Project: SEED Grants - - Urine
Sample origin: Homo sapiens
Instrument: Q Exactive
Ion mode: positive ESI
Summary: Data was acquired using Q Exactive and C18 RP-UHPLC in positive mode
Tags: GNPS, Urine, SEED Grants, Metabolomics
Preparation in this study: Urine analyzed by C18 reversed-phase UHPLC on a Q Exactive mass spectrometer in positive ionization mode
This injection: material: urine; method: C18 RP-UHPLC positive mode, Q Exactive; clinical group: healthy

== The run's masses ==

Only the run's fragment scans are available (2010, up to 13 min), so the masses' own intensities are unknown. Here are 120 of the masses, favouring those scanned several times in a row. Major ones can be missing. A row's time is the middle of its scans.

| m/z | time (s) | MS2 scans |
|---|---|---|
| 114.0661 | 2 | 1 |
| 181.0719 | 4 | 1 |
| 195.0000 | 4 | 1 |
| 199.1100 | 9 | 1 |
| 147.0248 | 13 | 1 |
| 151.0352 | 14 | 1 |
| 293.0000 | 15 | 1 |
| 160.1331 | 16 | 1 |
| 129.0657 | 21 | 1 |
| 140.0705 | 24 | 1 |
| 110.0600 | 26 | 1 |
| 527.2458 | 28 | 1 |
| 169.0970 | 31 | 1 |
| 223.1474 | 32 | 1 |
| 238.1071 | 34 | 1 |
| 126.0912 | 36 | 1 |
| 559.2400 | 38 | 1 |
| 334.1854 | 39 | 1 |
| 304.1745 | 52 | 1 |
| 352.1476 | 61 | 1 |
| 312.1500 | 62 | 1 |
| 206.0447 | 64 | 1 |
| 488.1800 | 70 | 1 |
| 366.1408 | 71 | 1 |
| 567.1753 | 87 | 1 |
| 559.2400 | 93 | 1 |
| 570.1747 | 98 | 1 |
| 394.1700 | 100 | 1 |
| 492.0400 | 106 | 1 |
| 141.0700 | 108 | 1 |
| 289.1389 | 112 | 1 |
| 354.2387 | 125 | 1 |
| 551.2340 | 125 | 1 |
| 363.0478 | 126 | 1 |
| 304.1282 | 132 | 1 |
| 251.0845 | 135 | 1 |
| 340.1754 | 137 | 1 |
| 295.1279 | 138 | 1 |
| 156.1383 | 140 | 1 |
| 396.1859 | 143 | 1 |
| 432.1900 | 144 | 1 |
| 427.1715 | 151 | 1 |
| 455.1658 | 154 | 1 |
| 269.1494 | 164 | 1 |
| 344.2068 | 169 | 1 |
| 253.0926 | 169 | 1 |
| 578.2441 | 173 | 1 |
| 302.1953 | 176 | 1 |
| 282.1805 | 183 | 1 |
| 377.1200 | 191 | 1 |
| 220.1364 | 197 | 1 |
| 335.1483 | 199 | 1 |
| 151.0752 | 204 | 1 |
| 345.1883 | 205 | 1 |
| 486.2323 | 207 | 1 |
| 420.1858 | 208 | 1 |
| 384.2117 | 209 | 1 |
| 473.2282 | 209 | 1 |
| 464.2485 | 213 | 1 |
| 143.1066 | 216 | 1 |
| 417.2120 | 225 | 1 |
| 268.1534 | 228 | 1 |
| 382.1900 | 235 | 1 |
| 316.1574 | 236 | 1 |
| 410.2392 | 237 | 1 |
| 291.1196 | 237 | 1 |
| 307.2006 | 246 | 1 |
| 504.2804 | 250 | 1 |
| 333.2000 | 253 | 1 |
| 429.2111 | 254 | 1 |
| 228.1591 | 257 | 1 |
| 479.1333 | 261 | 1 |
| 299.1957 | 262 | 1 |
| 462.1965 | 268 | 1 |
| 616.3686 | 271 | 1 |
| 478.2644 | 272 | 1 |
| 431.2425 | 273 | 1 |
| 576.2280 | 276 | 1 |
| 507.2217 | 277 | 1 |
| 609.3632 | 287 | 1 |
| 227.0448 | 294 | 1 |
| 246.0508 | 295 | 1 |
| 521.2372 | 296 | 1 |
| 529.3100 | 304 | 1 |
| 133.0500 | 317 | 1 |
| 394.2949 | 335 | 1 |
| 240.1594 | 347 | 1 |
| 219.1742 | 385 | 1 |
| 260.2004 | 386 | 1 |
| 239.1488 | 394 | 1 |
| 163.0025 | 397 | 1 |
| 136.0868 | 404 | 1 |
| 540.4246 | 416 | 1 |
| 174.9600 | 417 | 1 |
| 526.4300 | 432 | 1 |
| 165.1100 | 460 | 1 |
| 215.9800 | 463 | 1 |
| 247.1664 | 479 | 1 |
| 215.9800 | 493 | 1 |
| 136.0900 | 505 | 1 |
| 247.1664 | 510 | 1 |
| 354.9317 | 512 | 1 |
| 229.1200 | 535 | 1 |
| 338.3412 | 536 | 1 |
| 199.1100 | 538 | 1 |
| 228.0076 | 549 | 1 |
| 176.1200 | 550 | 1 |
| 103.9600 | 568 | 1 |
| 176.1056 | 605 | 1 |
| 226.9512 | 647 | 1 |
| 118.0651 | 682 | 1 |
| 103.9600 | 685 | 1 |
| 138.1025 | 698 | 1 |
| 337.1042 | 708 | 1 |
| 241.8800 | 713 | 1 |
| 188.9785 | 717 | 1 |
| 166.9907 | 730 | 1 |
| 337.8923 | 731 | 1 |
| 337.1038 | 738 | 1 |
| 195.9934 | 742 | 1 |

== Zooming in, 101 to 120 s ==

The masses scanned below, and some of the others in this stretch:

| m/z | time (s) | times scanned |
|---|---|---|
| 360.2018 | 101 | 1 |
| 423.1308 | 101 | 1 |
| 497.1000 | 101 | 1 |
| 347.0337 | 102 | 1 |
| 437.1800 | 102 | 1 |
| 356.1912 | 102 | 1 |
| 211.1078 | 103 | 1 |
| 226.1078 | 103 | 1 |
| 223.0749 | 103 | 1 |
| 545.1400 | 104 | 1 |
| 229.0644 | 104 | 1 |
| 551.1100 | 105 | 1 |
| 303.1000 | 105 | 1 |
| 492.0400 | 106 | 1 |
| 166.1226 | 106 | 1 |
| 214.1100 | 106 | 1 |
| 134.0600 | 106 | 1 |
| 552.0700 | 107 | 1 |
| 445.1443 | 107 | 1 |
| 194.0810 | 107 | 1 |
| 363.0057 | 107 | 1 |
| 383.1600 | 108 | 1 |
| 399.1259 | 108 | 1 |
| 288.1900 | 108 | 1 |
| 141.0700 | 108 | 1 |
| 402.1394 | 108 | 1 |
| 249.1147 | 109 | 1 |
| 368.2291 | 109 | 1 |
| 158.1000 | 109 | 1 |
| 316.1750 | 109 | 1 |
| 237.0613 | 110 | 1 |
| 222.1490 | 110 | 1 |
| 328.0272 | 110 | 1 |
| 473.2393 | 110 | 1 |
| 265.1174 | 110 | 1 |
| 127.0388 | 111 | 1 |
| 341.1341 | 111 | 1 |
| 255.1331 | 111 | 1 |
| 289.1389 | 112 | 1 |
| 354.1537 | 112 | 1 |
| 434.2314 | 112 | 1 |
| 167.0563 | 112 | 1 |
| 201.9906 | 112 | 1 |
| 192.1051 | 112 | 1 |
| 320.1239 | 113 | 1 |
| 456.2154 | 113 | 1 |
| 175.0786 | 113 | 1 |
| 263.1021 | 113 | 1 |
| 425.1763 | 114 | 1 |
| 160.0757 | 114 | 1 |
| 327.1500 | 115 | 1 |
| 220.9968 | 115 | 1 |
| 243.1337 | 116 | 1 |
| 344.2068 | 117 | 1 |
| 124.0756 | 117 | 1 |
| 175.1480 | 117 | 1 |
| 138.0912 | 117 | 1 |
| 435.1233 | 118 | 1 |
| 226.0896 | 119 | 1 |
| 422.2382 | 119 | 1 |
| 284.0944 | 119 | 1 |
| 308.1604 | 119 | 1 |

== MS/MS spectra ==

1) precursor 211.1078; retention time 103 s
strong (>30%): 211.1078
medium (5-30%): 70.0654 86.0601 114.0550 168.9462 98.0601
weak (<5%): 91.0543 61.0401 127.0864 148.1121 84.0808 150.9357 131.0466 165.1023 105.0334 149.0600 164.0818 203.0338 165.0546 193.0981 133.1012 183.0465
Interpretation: Tentatively Cyclic-Pro-hyp, O=C1C2CC(O)CN2C(=O)C2CCCN12 or a related isomer (C10H14N2O3, [M+H]+). Likely class: Carboxylic acids and derivatives.
Peaks: 70.0654 C4H8N+ (C6H7NO3 lost) | 84.0808 C5H10N+ (C5H5NO3 lost) | 86.0601 C4H8NO+ (C6H7NO2 lost) | 91.0543 C7H7+ (C3H8N2O3 lost) | 98.0601 C5H8NO+ (C5H7NO2 lost) | 105.0334 C7H5O+ (C3H10N2O2 lost) | 114.0550 C5H8NO2+ (C5H7NO lost) | 127.0864 C6H11N2O+ (C4H4O2 lost) | 149.0600 C9H9O2+ (CH6N2O lost) | 165.1023 C9H13N2O+ (CH2O2 lost) | 211.1078 C10H15N2O3+ (precursor)

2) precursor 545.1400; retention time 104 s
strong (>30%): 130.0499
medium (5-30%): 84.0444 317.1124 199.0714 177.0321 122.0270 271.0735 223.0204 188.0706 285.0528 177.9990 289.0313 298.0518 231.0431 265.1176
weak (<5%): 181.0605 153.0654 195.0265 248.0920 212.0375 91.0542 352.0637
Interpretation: C21H29N4O9S2+; most likely C21H28N4O9S2 as [M+H]+. No structure assigned. Likely class: Carboxylic acids and derivatives.
Possible structures for C21H28N4O9S2 [M+H]+ (probability): NC(CSSCC(NC(=O)CCC(NC(=O)Cc1ccccc1)C(=O)O)C(=O)NCC(=O)O)C(=O)O (in silico) (20%) | something else (80%)
Peaks: 84.0444 C4H6NO+ | 122.0270 C3H8NO2S+ | 130.0499 C5H8NO3+ | 188.0706 C11H10NO2+ | 199.0714 C8H11N2O4+ | 265.1176 C13H17N2O4+ | 271.0735 C11H15N2O4S+

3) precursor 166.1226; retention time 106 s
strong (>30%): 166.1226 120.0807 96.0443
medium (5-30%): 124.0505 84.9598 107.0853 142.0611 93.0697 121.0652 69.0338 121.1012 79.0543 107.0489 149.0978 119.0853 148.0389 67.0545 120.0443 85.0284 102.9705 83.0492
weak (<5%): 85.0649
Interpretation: Composition C10H16NO+; not identified further.
Peaks: 67.0545 C5H7+ (C5H9NO lost) | 69.0338 C4H5O+ (C6H11N lost) | 79.0543 C6H7+ (C4H9NO lost) | 83.0492 C5H7O+ (C5H9N lost) | 85.0649 C5H9O+ (C5H7N lost) | 93.0697 C7H9+ (C3H7NO lost) | 96.0443 C5H6NO+ (C5H10 lost) | 107.0489 C7H7O+ (C3H9N lost) | 107.0853 C8H11+ (C2H5NO lost) | 119.0853 C9H11+ (CH5NO lost) | 120.0807 C8H10N+ (C2H6O lost) | 121.0652 C8H9O+ (C2H7N lost) | 121.1012 C9H13+ (CH3NO lost) | 166.1226 C10H16NO+ (precursor)

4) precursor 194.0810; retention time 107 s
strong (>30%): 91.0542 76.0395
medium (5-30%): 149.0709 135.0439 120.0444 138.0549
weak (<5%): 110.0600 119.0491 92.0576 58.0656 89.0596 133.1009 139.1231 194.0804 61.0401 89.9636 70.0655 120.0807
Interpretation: C10H12NO3+; most likely C10H11NO3 as [M+H]+. No structure assigned.
Possible structures for C10H11NO3 [M+H]+ (probability): Phenylacetylglycine, O=C(O)CNC(=O)Cc1ccccc1 (49%) | something else (51%)
Peaks: 76.0395 C2H6NO2+ (C8H6O lost) | 91.0542 C7H7+ (C3H5NO3 lost) | 110.0600 C6H8NO+ (C4H4O2 lost) | 120.0444 C7H6NO+ (C3H6O2 lost) | 135.0439 C8H7O2+ (C2H5NO lost) | 138.0549 C7H8NO2+ (C3H4O lost) | 194.0804 C10H12NO3+ (precursor)

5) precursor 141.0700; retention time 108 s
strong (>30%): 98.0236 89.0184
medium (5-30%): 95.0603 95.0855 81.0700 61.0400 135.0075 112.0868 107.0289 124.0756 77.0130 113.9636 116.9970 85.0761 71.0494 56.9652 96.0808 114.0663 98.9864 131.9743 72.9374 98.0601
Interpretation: Tentative composition C11H9+. This ion alone may not settle the call. Some main peaks are unassigned, so the spectrum may be mixed.

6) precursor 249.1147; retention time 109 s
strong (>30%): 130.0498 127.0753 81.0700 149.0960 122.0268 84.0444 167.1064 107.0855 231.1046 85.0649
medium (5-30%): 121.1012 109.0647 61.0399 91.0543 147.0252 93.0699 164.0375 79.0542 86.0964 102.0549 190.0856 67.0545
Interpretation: Losses from the precursor: H2O to 231.1046. Low-mass fragments fit 127.0753 C7H11O2+, 121.1012 C9H13+, 107.0855 C8H11+, 93.0699 C7H9+, 91.0543 C7H7+, 85.0649 C5H9O+, 81.0700 C6H9+, 79.0542 C6H7+, 67.0545 C5H7+. Commonly read as 91.0543 (benzyl or tropylium), though other structures fit. No formula scored well. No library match.

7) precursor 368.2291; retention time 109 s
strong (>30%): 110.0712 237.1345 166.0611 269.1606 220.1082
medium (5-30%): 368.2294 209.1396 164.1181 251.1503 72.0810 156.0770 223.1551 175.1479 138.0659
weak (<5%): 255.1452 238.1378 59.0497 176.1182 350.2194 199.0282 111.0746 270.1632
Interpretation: Tentatively CC(C)CC(NC(=O)C(Cc1cnc[nH]1)NC(=O)C(N)C(C)C)C(=O)O or a related isomer (C17H29N5O4, [M+H]+). Likely class: Polypeptides.
Possible structures for C17H29N5O4 [M+H]+ (probability): CCC(C)C(NC(=O)C(Cc1cnc[nH]1)NC(=O)C(N)C(C)C)C(=O)O (12%) | CC(C)CC(NC(=O)C(Cc1cnc[nH]1)NC(=O)C(N)C(C)C)C(=O)O (12%) | something else (76%)
Peaks: 72.0810 C4H10N+ | 110.0712 C5H8N3+ | 138.0659 C6H8N3O+ | 156.0770 C6H10N3O2+ | 164.1181 C9H14N3+ | 166.0611 C7H8N3O2+ | 175.1479 C13H19+ (C4H11N5O4 lost) | 209.1396 C10H17N4O+ (C7H13NO3 lost) | 220.1082 C11H14N3O2+ (C6H16N2O2 lost) | 223.1551 C11H19N4O+ (C6H11NO3 lost) | 237.1345 C11H17N4O2+ (C6H13NO2 lost) | 251.1503 C12H19N4O2+ (C5H11NO2 lost) | 255.1452 C11H19N4O3+ (C6H11NO lost) | 269.1606 C12H21N4O3+ (C5H9NO lost) | 368.2294 C17H30N5O4+ (precursor)

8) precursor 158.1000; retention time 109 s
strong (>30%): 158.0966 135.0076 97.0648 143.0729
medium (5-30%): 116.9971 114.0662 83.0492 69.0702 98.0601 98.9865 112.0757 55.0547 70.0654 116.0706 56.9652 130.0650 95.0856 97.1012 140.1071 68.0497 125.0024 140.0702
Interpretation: Low-mass fragments fit 97.1012 C7H13+, 95.0856 C7H11+, 70.0654 C4H8N+, 69.0702 C5H9+, 68.0497 C4H6N+, 55.0547 C4H7+. Commonly read as 70.0654 (proline immonium), though other structures fit. No formula scored well. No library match.

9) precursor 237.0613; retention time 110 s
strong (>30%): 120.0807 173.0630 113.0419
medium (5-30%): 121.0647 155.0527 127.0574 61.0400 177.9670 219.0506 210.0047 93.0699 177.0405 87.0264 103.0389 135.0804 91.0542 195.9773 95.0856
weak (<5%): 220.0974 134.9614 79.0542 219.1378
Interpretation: Losses from the precursor: H2O to 219.0506. Low-mass fragments fit 103.0389 C4H7O3+. No formula scored well. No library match.

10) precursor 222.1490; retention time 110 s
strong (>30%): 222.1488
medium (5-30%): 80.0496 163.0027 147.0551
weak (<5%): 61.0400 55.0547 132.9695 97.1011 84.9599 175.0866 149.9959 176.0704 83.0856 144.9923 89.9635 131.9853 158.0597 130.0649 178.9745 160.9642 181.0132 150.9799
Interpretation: Likely 8-pyridin-1-ium-1-yloctanoic acid, O=C(O)CCCCCCC[n+]1ccccc1 (C13H20NO2, [M]+).
Possible structures for C13H20NO2 [M]+ (probability): 8-pyridin-1-ium-1-yloctanoic acid, O=C(O)CCCCCCC[n+]1ccccc1 (72%) | something else (28%)
Peaks: 55.0547 C4H7+ (C9H13NO2 lost) | 80.0496 C5H6N+ (C8H14O2 lost) | 83.0856 C6H11+ (C7H9NO2 lost) | 97.1011 C7H13+ (C6H7NO2 lost) | 222.1488 C13H20NO2+ (precursor)

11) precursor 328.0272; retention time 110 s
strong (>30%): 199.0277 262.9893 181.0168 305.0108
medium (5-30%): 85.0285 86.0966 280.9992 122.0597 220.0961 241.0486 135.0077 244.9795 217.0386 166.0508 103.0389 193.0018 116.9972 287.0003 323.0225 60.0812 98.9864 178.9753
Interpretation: Likely metal adduct ion.

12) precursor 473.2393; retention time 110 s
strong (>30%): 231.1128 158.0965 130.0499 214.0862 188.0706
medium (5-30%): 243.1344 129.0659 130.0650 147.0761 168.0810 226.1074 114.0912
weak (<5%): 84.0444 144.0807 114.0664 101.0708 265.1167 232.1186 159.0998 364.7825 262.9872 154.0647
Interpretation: Tentative composition C24H33N4O6+.
Peaks: 84.0444 C4H6NO+ | 114.0912 C6H12NO+ | 129.0659 C5H9N2O2+ | 130.0499 C5H8NO3+ | 130.0650 C9H8N+ | 147.0761 C5H11N2O3+ | 158.0965 C11H12N+ | 168.0810 C12H10N+ | 188.0706 C11H10NO2+ | 214.0862 C13H12NO2+ | 226.1074 C11H16NO4+ | 231.1128 C13H15N2O2+ | 243.1344 C11H19N2O4+

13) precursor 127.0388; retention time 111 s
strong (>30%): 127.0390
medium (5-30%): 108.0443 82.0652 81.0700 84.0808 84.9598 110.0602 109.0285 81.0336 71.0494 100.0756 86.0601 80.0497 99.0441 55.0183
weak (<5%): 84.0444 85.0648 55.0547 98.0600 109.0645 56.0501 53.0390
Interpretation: Losses from the precursor: H2O to 109.0285, CO to 99.0441, CH2O2 to 81.0336, C2H2O3 to 53.0390. Low-mass fragments fit 109.0285 C6H5O2+, 99.0441 C5H7O2+, 81.0336 C5H5O+, 71.0494 C4H7O+, 55.0547 C4H7+, 55.0183 C3H3O+, 53.0390 C4H5+. No formula scored well. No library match.

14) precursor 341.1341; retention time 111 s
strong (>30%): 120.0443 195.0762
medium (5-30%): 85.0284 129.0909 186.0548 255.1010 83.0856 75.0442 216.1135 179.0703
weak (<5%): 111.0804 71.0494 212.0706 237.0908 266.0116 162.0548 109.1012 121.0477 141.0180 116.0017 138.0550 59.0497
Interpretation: Tentative composition C15H21N2O7+.
Possible structures for C15H20N2O7 [M+H]+ (probability): CC1OC(Nc2ccccc2C(=O)NCC(=O)O)C(O)C(O)C1O (in silico) (15%) | something else (85%)
Peaks: 71.0494 C4H7O+ | 75.0442 C3H7O2+ | 83.0856 C6H11+ | 85.0284 C4H5O2+ | 111.0804 C7H11O+ | 120.0443 C7H6NO+ | 129.0909 C7H13O2+ | 179.0703 C10H11O3+ (C5H10N2O4 lost) | 186.0548 C11H8NO2+ | 195.0762 C9H11N2O3+ (C6H10O4 lost)

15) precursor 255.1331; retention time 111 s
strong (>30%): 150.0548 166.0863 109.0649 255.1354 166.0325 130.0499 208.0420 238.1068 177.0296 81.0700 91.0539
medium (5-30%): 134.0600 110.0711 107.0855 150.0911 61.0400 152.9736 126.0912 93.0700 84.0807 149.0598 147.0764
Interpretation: C12H19N2O4+; most likely C12H18N2O4 as [M+H]+. No structure assigned. Likely class: Carboxylic acids and derivatives.
Possible structures for C12H18N2O4 [M+H]+ (probability): CCC=CC=CC(=O)NC(CCC(N)=O)C(=O)O (in silico) (11%) | something else (89%)
Peaks: 81.0700 C6H9+ (C6H10N2O4 lost) | 84.0807 C5H10N+ (C7H9NO4 lost) | 91.0539 C7H7+ (C5H12N2O4 lost) | 93.0700 C7H9+ (C5H10N2O4 lost) | 107.0855 C8H11+ (C4H8N2O4 lost) | 109.0649 C7H9O+ (C5H10N2O3 lost) | 126.0912 C7H12NO+ (C5H7NO3 lost) | 130.0499 C5H8NO3+ (C7H11NO lost) | 134.0600 C8H8NO+ (C4H11NO3 lost) | 147.0764 C5H11N2O3+ (C7H8O lost) | 149.0598 C9H9O2+ (C3H10N2O2 lost) | 150.0548 C8H8NO2+ (C4H11NO2 lost) | 150.0911 C9H12NO+ (C3H7NO3 lost) | 166.0863 C9H12NO2+ (C3H7NO2 lost) | 238.1068 C12H16NO4+ (NH3 lost) | 255.1354 C12H19N2O4+ (precursor)

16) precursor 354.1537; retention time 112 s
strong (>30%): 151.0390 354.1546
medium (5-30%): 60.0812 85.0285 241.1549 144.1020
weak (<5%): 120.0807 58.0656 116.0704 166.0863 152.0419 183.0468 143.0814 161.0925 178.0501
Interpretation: Composition C17H24NO7+; not identified further.
Peaks: 58.0656 C3H8N+ | 60.0812 C3H10N+ | 85.0285 C4H5O2+ | 120.0807 C8H10N+ | 144.1020 C7H14NO2+ | 151.0390 C8H7O3+ | 354.1546 C17H24NO7+ (precursor)

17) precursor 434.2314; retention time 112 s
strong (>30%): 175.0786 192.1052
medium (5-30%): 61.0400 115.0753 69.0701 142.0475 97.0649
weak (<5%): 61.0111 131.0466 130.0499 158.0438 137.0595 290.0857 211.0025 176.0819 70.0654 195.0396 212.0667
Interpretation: Low-mass fragments fit 115.0753 C6H11O2+, 97.0649 C6H9O+, 69.0701 C5H9+. Formula candidates: C19H36N3O6S+ 0.18. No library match.

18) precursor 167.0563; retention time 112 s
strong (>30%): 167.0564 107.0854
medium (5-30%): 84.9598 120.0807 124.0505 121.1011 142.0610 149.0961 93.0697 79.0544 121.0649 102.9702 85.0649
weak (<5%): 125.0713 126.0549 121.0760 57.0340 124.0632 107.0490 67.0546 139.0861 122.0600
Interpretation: C6H7N4O2+; most likely C6H6N4O2 as [M+H]+. No structure assigned.

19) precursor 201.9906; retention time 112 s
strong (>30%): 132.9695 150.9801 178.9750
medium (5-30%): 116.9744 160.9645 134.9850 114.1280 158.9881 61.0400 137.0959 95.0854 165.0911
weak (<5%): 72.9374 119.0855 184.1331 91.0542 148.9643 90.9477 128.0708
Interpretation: Likely inorganic or metal-containing ion.

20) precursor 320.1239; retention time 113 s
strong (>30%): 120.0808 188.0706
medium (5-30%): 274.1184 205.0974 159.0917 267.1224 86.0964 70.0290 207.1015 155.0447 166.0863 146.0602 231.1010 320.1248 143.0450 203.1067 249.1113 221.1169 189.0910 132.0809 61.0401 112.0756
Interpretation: Tentatively aspartyltryptophan, NC(CC(=O)O)C(=O)NC(Cc1c[nH]c2ccccc12)C(=O)O or a related isomer (C15H17N3O5, [M+H]+).
Possible structures for C15H17N3O5 [M+H]+ (probability): aspartyltryptophan, NC(CC(=O)O)C(=O)NC(Cc1c[nH]c2ccccc12)C(=O)O (20%) | something else (80%)
Peaks: 70.0290 C3H4NO+ | 86.0964 C5H12N+ | 112.0756 C6H10NO+ | 120.0808 C8H10N+ | 132.0809 C9H10N+ (C6H8N2O5 lost) | 143.0450 C5H7N2O3+ (C10H11NO2 lost) | 146.0602 C9H8NO+ (C6H10N2O4 lost) | 155.0447 C6H7N2O3+ (C9H11NO2 lost) | 159.0917 C10H11N2+ (C5H7NO5 lost) | 166.0863 C9H12NO2+ (C6H6N2O3 lost) | 188.0706 C11H10NO2+ (C4H8N2O3 lost) | 189.0910 C12H13O2+ (C3H5N3O3 lost) | 203.1067 C13H15O2+ (C2H3N3O3 lost) | 205.0974 C11H13N2O2+ (C4H5NO3 lost) | 207.1015 C12H15O3+ (C3H3N3O2 lost) | 221.1169 C13H17O3+ (C2HN3O2 lost) | 231.1010 C14H15O3+ (CH3N3O2 lost) | 249.1113 C14H17O4+ (CHN3O lost) | 267.1224 C12H17N3O4+• | 274.1184 C14H16N3O3+ (CH2O2 lost) | 320.1248 C15H18N3O5+ (precursor)

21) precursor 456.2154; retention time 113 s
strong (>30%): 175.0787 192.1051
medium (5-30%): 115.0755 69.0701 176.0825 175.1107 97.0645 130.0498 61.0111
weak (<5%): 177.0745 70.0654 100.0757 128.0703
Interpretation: Low-mass fragments fit 130.0498 C5H8NO3+, 115.0755 C6H11O2+, 69.0701 C5H9+. Formula candidates: C21H34N3O6S+ 0.23. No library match.

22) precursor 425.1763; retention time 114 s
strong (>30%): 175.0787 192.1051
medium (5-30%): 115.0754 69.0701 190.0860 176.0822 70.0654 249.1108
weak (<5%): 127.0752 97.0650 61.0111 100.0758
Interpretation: Tentative composition C19H30NaO9+. This ion alone may not settle the call. Some main peaks are unassigned, so the spectrum may be mixed.

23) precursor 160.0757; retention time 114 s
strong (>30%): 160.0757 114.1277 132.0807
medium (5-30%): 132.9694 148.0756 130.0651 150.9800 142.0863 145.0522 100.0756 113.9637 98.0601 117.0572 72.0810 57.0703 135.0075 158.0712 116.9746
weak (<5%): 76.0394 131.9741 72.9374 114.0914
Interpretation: Composition C10H10NO+; not identified further.

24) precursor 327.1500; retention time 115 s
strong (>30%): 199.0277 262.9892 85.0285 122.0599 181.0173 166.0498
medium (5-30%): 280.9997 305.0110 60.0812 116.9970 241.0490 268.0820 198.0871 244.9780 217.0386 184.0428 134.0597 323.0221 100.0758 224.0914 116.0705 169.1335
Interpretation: Likely calcium adduct ion: CaC10H29N3O4S+.

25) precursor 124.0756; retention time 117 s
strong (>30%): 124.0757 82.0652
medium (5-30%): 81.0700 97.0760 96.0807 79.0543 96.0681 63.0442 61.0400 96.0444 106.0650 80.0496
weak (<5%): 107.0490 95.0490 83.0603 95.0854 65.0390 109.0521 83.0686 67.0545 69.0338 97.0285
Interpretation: Composition C7H10NO+; not identified further.
Peaks: 79.0543 C6H7+ (CH3NO lost) | 80.0496 C5H6N+ (C2H4O lost) | 81.0700 C6H9+ (HNCO lost) | 82.0652 C5H8N+ (C2H2O lost) | 95.0490 C6H7O+ (CH3N lost) | 96.0444 C5H6NO+ (C2H4 lost) | 96.0807 C6H10N+ (CO lost) | 106.0650 C7H8N+ (H2O lost) | 107.0490 C7H7O+ (NH3 lost) | 124.0757 C7H10NO+ (precursor)

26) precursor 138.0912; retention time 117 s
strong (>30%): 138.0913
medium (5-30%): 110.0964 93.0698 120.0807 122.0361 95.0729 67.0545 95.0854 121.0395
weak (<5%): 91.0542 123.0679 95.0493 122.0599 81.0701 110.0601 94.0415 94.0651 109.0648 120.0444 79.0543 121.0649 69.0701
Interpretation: Composition C8H12NO+; not identified further.
Peaks: 67.0545 C5H7+ (C3H5NO lost) | 69.0701 C5H9+ (C3H3NO lost) | 79.0543 C6H7+ (C2H5NO lost) | 81.0701 C6H9+ (C2H3NO lost) | 91.0542 C7H7+ (CH5NO lost) | 93.0698 C7H9+ (CH3NO lost) | 94.0651 C6H8N+ (C2H4O lost) | 95.0493 C6H7O+ (C2H5N lost) | 95.0854 C7H11+ (HNCO lost) | 109.0648 C7H9O+ (CH3N lost) | 110.0601 C6H8NO+ (C2H4 lost) | 110.0964 C7H12N+ (CO lost) | 120.0807 C8H10N+ (H2O lost) | 121.0649 C8H9O+ (NH3 lost) | 122.0599 C7H8NO+ (CH4 lost) | 123.0679 C7H9NO+• | 138.0913 C8H12NO+ (precursor)

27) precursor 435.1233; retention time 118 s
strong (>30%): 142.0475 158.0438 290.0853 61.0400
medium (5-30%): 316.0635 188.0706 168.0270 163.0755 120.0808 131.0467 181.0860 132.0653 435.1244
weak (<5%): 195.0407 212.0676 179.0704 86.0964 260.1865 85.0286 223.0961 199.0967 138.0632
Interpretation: Likely N6-Threonylcarbamoyladenosine, CC(O)C(NC(=O)Nc1ncnc2c1ncn2C1OC(CO)C(O)C1O)C(=O)O (C15H20N6O8, [M+Na]+). Likely class: Purine nucleosides.
Possible structures for C15H20N6O8 [M+Na]+ (probability): N6-Threonylcarbamoyladenosine, CC(O)C(NC(=O)Nc1ncnc2c1ncn2C1OC(CO)C(O)C1O)C(=O)O (74%) | something else (26%)
Peaks: 85.0286 C4H5O2+ | 86.0964 C5H12N+ | 120.0808 C8H10N+ | 131.0467 C7H8NaO+ | 132.0653 C5H10NO3+ | 142.0475 C4H9NNaO3+ | 163.0755 C10H11O2+ | 179.0704 C10H11O3+ | 181.0860 C10H13O3+ | 188.0706 C11H10NO2+ | 316.0635 C11H11N5NaO5+ (C4H9NO3 lost) | 435.1244 C15H20N6NaO8+ (precursor)

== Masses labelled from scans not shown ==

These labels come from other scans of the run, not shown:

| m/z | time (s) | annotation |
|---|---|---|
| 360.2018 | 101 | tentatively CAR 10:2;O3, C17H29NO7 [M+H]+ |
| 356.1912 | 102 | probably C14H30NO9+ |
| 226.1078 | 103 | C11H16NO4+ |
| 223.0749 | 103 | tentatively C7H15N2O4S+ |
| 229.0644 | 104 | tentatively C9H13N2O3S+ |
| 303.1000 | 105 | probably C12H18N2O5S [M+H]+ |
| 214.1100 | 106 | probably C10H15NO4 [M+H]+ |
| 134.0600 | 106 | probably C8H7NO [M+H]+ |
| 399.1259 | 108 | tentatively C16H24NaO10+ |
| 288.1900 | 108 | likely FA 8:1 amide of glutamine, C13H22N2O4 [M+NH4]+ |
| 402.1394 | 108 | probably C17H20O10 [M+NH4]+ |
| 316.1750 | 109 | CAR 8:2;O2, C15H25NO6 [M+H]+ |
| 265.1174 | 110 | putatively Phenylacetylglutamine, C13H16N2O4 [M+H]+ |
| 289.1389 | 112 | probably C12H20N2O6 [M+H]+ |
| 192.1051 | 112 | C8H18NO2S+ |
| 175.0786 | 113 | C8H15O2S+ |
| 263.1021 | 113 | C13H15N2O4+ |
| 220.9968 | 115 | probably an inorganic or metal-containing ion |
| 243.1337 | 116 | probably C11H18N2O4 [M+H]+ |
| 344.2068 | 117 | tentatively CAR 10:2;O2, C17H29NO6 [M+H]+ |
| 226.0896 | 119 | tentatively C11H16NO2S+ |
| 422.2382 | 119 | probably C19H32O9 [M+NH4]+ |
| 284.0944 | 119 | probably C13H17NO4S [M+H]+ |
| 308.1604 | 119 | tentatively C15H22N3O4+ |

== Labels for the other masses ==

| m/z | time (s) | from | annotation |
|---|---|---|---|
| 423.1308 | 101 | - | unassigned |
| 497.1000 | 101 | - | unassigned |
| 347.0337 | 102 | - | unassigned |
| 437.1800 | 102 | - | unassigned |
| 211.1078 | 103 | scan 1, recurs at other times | tentatively Cyclic-Pro-hyp or an isomer, C10H14N2O3 [M+H]+ (perhaps background, or a peak's tail) |
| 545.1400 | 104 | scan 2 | probably C21H28N4O9S2 [M+H]+ |
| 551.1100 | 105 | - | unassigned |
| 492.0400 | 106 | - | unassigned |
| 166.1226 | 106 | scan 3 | C10H16NO+ |
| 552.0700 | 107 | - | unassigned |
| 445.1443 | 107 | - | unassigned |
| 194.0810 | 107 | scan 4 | probably C10H11NO3 [M+H]+ |
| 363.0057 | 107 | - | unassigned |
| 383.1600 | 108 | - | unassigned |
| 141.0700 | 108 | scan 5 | tentatively C11H9+ (the spectrum may be mixed) |
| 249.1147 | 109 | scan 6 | unassigned |
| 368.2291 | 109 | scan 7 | tentatively CC(C)CC(NC(=O)C(Cc1cnc[nH]1)NC(=O)C(N)C(C)C)C(=O)O or an isomer, C17H29N5O4 [M+H]+ |
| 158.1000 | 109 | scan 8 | unassigned |
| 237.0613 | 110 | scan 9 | unassigned |
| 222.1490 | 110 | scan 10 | likely 8-pyridin-1-ium-1-yloctanoic acid, C13H20NO2 [M]+ |
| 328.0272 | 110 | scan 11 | probably a metal adduct ion |
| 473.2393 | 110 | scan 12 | tentatively C24H33N4O6+ |
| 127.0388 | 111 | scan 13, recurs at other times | unassigned (perhaps background, or a peak's tail) |
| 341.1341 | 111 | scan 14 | tentatively C15H21N2O7+ |
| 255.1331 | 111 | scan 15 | probably C12H18N2O4 [M+H]+ |
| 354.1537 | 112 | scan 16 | C17H24NO7+ |
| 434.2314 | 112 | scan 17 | unassigned |
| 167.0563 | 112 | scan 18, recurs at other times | probably C6H6N4O2 [M+H]+ (perhaps background, or a peak's tail) |
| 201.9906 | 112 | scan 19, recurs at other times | probably an inorganic or metal-containing ion (perhaps background, or a peak's tail) |
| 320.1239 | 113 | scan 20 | tentatively aspartyltryptophan or an isomer, C15H17N3O5 [M+H]+ |
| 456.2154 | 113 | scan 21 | unassigned |
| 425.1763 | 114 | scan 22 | tentatively C19H30NaO9+ (the spectrum may be mixed) |
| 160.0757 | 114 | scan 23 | probably C10H10NO+ |
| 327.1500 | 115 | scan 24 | probably a calcium adduct ion |
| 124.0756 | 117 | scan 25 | C7H10NO+ |
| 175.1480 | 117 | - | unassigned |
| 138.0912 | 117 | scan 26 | C8H12NO+ |
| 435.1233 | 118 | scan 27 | likely N6-Threonylcarbamoyladenosine, C15H20N6O8 [M+Na]+ |